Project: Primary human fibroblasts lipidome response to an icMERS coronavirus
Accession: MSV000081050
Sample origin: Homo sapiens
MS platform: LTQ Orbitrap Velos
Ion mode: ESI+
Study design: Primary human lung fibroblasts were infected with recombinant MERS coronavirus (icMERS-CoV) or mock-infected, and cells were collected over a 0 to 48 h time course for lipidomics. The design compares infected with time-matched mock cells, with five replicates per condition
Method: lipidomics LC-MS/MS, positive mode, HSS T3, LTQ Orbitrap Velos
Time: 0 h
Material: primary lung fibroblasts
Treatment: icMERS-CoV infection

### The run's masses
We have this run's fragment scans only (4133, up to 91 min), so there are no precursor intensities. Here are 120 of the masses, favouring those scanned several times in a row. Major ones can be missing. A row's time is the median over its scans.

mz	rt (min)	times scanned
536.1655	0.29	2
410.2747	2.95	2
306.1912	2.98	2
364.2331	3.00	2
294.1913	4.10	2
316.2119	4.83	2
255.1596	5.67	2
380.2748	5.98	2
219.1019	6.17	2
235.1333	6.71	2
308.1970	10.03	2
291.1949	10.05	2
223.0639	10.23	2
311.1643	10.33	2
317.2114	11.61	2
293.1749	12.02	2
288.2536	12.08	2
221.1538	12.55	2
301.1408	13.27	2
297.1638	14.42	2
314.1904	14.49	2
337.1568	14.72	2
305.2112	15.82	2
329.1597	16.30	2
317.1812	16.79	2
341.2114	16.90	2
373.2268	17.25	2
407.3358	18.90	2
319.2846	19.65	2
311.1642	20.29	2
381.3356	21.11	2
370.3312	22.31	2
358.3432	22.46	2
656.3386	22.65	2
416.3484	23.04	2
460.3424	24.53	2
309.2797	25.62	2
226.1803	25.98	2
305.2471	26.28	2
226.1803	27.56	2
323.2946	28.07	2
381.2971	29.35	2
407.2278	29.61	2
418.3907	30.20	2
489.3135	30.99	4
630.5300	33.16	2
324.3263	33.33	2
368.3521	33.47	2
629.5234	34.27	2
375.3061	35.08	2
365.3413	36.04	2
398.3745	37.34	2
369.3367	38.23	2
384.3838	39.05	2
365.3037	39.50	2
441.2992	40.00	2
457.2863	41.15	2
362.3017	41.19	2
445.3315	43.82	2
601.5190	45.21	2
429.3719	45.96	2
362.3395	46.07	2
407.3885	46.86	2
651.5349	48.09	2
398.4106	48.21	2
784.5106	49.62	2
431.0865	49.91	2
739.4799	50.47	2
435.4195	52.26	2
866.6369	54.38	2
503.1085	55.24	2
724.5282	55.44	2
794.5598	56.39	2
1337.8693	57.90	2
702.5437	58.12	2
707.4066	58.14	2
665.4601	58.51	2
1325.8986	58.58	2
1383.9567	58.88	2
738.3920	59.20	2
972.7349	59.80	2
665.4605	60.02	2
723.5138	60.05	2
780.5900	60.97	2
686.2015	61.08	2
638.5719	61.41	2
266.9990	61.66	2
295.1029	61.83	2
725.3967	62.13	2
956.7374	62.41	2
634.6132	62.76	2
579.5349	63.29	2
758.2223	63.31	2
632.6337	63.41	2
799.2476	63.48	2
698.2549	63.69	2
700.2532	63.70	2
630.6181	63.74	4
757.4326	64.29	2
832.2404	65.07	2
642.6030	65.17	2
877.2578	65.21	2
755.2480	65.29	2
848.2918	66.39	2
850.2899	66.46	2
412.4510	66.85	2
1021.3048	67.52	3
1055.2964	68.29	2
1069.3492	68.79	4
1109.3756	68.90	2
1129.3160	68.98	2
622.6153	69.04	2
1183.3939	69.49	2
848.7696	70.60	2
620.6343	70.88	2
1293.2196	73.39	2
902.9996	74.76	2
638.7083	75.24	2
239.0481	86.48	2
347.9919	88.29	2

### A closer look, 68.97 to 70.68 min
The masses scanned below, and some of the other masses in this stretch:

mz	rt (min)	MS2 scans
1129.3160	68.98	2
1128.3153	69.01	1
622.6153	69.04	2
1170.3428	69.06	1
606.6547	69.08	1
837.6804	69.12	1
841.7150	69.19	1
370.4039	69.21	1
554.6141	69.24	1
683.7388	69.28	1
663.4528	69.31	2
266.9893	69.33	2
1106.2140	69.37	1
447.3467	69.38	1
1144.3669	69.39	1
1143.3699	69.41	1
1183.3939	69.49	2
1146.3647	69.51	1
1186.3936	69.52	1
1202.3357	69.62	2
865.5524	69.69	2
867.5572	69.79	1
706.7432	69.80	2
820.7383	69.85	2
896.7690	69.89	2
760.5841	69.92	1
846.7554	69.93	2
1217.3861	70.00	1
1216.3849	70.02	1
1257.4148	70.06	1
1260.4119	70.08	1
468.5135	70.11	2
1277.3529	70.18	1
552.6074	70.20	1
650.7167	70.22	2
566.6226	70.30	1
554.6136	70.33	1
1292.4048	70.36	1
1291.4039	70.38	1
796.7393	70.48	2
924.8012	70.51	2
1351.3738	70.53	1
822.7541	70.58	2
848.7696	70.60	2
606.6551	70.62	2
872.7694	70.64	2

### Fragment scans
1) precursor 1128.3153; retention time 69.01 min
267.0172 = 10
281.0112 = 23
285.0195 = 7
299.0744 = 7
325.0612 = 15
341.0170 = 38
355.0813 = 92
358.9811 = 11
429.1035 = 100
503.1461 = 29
Likely siloxane background ion. This scan alone may not settle the call. Estimated probability 0.93.

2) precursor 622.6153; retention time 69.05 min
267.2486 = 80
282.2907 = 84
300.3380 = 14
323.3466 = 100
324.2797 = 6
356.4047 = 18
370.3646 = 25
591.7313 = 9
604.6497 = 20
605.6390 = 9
Best ion formula, uncertain: C40H80NO3+. This scan alone may not settle the call.

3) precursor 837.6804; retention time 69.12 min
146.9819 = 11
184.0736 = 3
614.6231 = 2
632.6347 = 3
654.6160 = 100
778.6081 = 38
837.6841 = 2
Probably SM 42:1;O2, C47H95N2O6P, as [M+Na]+. Estimated probability 0.83.
Annotated peaks:
- 837.6841: C47H95N2NaO6P+ precursor
- 778.6081: C44H86NNaO6P+ (C3H9N lost)
- 146.9819: C2H5NaO4P+

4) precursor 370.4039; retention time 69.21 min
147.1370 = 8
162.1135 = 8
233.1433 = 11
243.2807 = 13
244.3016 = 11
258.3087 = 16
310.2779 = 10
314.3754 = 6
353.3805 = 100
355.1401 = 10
Best ion formula, uncertain: C24H52NO+. This scan alone may not settle the call.

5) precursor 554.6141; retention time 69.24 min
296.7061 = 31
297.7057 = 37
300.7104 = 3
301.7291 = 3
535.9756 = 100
Likely inorganic or metal-containing ion. Estimated probability 0.65.

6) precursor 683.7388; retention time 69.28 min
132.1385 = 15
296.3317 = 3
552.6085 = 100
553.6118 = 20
Likely inorganic or metal-containing ion. Estimated probability 0.80.

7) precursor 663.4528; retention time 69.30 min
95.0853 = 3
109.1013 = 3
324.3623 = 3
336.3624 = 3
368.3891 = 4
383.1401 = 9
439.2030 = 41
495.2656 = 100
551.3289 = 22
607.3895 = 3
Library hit: Tris(2,4-di-tert-butylphenyl)phosphate; C42H63O4P; [M+H]+; CC(C)(C)c1ccc(OP(=O)(Oc2ccc(C(C)(C)C)cc2C(C)(C)C)Oc2ccc(C(C)(C)C)cc2C(C)(C)C)c(C(C)(C)C)c1. Regioisomers cannot be ruled out by MS2. Belongs to Organic phosphoric acids and derivatives.
Annotated peaks:
- 607.3895: C38H56O4P+ (C4H8 lost)
- 551.3289: C34H48O4P+ (C8H16 lost)
- 495.2656: C30H40O4P+ (C12H24 lost)
- 439.2030: C26H32O4P+
- 383.1401: C22H24O4P+

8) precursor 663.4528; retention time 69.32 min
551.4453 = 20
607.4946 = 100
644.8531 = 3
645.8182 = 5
Ion formula C42H64O4P+; adduct and structure open. This scan alone may not settle the call. Some main peaks are unassigned, so the spectrum may be mixed.

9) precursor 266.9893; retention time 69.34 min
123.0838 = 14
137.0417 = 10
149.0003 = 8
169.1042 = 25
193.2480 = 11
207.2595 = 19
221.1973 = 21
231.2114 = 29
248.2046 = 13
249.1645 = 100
Likely inorganic or metal-containing ion. This scan alone may not settle the call. Estimated probability 0.78.

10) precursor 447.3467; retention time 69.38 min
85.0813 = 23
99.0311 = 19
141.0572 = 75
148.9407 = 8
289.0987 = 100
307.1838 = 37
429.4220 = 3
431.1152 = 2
Best ion formula, uncertain: C28H47O4+. This scan alone may not settle the call. Some main peaks are unassigned, so the spectrum may be mixed.

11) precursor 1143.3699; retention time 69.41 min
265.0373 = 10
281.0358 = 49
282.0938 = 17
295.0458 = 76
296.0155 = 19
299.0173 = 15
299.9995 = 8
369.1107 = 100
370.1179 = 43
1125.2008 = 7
Likely siloxane background ion. This scan alone may not settle the call. Estimated probability 0.93.

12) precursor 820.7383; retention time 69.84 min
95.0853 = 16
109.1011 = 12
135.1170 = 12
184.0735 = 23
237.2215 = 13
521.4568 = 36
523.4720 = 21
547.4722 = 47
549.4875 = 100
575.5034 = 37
Lipid: TG 48:2 (C51H94O6, [M+NH4]+).
Annotated peaks:
- 575.5034: C37H67O4+
- 549.4875: C35H65O4+
- 547.4722: C35H63O4+
- 523.4720: C33H63O4+
- 521.4568: C33H61O4+
- 237.2215: C16H29O+
- 135.1170: C10H15+
- 109.1011: C8H13+
- 95.0853: C7H11+

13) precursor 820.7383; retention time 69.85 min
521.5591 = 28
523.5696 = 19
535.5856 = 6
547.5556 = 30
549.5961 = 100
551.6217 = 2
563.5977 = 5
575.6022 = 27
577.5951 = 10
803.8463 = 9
Ion formula C51H98NO6+; adduct and structure open. Estimated probability 0.96. Class: Glycerolipids. This scan alone may not settle the call.
Annotated peaks:
- 549.5961: C38H77O+

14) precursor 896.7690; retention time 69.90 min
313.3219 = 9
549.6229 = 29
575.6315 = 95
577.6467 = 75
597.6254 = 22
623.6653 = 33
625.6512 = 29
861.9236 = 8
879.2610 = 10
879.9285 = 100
Best ion formula, uncertain: C57H102NO6+.

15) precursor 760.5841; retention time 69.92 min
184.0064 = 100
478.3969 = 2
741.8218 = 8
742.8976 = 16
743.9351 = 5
Best ion formula, uncertain: C42H83NO8P+. Estimated probability 0.87. Class: Glycerophospholipids.

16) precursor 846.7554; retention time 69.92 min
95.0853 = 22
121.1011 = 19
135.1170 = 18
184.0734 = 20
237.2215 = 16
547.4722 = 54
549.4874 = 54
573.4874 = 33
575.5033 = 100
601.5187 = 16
Lipid: TG 50:3 (C53H96O6, [M+NH4]+).
Annotated peaks:
- 601.5187: C39H69O4+
- 575.5033: C37H67O4+
- 573.4874: C37H65O4+
- 549.4874: C35H65O4+
- 547.4722: C35H63O4+
- 237.2215: C16H29O+
- 135.1170: C10H15+
- 121.1011: C9H13+
- 95.0853: C7H11+

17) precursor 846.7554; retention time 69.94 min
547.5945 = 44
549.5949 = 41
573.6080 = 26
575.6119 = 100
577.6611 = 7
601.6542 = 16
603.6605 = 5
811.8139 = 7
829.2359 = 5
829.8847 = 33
Best ion formula, uncertain: C53H100NO6+.
Annotated peaks:
- 575.6119: C40H79O+
- 549.5949: C38H77O+

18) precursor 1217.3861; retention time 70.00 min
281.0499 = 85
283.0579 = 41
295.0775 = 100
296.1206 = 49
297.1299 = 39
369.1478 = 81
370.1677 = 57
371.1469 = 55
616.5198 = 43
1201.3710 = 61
Likely siloxane background ion. This scan alone may not settle the call. Estimated probability 0.93.

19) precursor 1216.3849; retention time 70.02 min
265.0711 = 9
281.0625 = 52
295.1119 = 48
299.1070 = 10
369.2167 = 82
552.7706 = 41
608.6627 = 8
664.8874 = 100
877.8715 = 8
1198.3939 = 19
Likely siloxane background ion. This scan alone may not settle the call. Estimated probability 0.93.

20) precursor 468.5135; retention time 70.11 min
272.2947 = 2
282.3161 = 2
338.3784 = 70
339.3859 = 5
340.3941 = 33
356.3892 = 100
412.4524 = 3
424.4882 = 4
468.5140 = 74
C31H66NO+; most likely C31H66NO as [M]+. No structure assigned. Estimated probability 0.85.
Annotated peaks:
- 468.5140: C31H66NO+ precursor
- 424.4882: C29H62N+ (C2H4O lost)
- 356.3892: C23H50NO+ (C8H16 lost)
- 340.3941: C23H50N+ (C8H16O lost)
- 338.3784: C23H48N+ (C8H18O lost)

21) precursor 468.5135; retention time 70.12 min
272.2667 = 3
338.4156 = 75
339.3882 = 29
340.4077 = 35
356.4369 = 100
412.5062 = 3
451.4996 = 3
Ion formula C31H66NO+; adduct and structure open. This scan alone may not settle the call.

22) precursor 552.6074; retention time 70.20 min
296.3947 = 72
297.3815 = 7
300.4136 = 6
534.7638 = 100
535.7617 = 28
Likely inorganic or metal-containing ion. Estimated probability 0.80.

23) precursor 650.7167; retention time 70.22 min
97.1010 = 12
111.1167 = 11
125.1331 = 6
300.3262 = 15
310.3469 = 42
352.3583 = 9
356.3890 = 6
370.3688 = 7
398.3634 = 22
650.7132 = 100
Likely inorganic or metal-containing ion. This scan alone may not settle the call. Estimated probability 0.73.

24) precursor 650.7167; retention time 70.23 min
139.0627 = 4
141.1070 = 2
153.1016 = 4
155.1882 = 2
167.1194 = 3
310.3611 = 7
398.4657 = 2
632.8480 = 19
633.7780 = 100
Likely inorganic or metal-containing ion. This scan alone may not settle the call. Estimated probability 0.75.

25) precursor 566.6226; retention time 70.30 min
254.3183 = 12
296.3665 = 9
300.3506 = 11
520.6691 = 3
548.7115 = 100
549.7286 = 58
Likely inorganic or metal-containing ion. Estimated probability 0.65.

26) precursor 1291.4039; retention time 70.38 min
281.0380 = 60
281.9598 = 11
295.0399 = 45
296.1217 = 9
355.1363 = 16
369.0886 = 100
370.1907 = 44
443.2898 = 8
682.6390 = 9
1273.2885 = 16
Likely siloxane background ion. This scan alone may not settle the call. Estimated probability 0.93.

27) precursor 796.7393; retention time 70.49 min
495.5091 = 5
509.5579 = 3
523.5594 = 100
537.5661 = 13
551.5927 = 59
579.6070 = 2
Ion formula C49H98NO6+; adduct and structure open. This scan alone may not settle the call. Some main peaks are unassigned, so the spectrum may be mixed.

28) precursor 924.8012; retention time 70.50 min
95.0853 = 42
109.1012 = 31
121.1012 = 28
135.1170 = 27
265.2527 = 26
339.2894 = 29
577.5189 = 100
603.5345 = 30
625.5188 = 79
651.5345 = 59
Level 3: TG 56:6 | C59H102O6 | [M+NH4]+.
Annotated peaks:
- 651.5345: C43H71O4+
- 625.5188: C41H69O4+
- 603.5345: C39H71O4+
- 577.5189: C37H69O4+
- 339.2894: C21H39O3+
- 265.2527: C18H33O+
- 135.1170: C10H15+
- 121.1012: C9H13+
- 109.1012: C8H13+
- 95.0853: C7H11+

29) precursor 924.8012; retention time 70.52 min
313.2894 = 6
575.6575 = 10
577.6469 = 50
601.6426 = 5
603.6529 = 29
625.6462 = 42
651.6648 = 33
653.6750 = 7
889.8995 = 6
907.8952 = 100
Best ion formula, uncertain: C59H106NO6+.

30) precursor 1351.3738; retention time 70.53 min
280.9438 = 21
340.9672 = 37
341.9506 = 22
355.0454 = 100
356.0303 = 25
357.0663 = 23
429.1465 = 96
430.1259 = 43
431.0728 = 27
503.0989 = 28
Likely siloxane background ion. This scan alone may not settle the call. Estimated probability 0.93.

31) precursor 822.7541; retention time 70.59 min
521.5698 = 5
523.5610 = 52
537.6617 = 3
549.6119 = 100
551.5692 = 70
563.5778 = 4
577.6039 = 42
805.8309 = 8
Ion formula C51H100NO6+; adduct and structure open. This scan alone may not settle the call. Some main peaks are unassigned, so the spectrum may be mixed.

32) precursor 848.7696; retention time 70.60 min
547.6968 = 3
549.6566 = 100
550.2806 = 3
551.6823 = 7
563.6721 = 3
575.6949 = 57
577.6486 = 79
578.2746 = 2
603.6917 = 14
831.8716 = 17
Ion formula C53H102NO6+; adduct and structure open. This scan alone may not settle the call.

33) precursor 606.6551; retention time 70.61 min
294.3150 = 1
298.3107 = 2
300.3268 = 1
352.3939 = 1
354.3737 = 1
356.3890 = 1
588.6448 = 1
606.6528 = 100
Best ion formula, uncertain: C41H84NO+. Estimated probability 0.62.
Annotated peaks:
- 606.6528: C41H84NO+ precursor
- 588.6448: C41H82N+ (H2O lost)
- 356.3890: C23H50NO+
- 354.3737: C23H48NO+
- 352.3939: C24H50N+
- 300.3268: C19H42NO+
- 298.3107: C19H40NO+
- 294.3150: C20H40N+

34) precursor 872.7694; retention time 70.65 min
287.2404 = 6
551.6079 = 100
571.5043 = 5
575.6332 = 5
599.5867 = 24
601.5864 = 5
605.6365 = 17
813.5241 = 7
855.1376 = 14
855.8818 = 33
Best ion formula, uncertain: C55H102NO6+.

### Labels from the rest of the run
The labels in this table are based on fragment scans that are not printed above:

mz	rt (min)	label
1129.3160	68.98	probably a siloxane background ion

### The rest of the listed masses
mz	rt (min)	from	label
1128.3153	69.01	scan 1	probably a siloxane background ion
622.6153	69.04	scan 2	tentatively C40H80NO3+
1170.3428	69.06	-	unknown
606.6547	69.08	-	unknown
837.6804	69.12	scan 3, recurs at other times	likely SM 42:1;O2, C47H95N2O6P [M+Na]+ (perhaps background, or a peak's tail)
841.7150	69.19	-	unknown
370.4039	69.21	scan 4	tentatively C24H52NO+
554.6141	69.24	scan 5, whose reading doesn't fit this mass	unknown
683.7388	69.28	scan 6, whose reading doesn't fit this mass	unknown
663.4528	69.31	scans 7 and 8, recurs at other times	putatively Tris(2,4-di-tert-butylphenyl)phosphate, C42H63O4P [M+H]+, usually a lab contaminant (perhaps background, or a peak's tail)
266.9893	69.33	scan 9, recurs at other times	probably an inorganic or metal-containing ion (perhaps background, or a peak's tail)
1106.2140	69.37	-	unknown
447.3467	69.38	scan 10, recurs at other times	tentatively C28H47O4+ (the spectrum may be mixed) (perhaps background, or a peak's tail)
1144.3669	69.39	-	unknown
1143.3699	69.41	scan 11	probably a siloxane background ion
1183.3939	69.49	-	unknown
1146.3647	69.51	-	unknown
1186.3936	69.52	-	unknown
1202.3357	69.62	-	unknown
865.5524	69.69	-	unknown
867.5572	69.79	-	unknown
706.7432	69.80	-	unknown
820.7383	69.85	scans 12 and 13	TG 48:2, C51H94O6 [M+NH4]+
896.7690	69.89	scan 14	tentatively C57H102NO6+
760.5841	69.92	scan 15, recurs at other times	tentatively C42H83NO8P+ (perhaps background, or a peak's tail)
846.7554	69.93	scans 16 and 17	TG 50:3, C53H96O6 [M+NH4]+
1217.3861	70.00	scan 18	probably a siloxane background ion
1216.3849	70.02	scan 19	probably a siloxane background ion
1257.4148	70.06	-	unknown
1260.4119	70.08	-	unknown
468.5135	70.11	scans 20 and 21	probably C31H66NO [M]+
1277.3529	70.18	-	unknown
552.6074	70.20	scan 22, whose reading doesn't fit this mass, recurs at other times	unknown (perhaps background, or a peak's tail)
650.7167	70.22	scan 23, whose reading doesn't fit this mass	unknown
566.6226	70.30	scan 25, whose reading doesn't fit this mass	unknown
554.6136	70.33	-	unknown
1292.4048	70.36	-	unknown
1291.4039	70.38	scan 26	probably a siloxane background ion
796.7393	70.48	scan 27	probably C49H98NO6+ (the spectrum may be mixed)
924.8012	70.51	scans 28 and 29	TG 56:6, C59H102O6 [M+NH4]+
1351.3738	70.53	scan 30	probably a siloxane background ion
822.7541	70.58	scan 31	probably C51H100NO6+ (the spectrum may be mixed)
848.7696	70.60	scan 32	probably C53H102NO6+
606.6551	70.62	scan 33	tentatively C41H84NO+
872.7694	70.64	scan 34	tentatively C55H102NO6+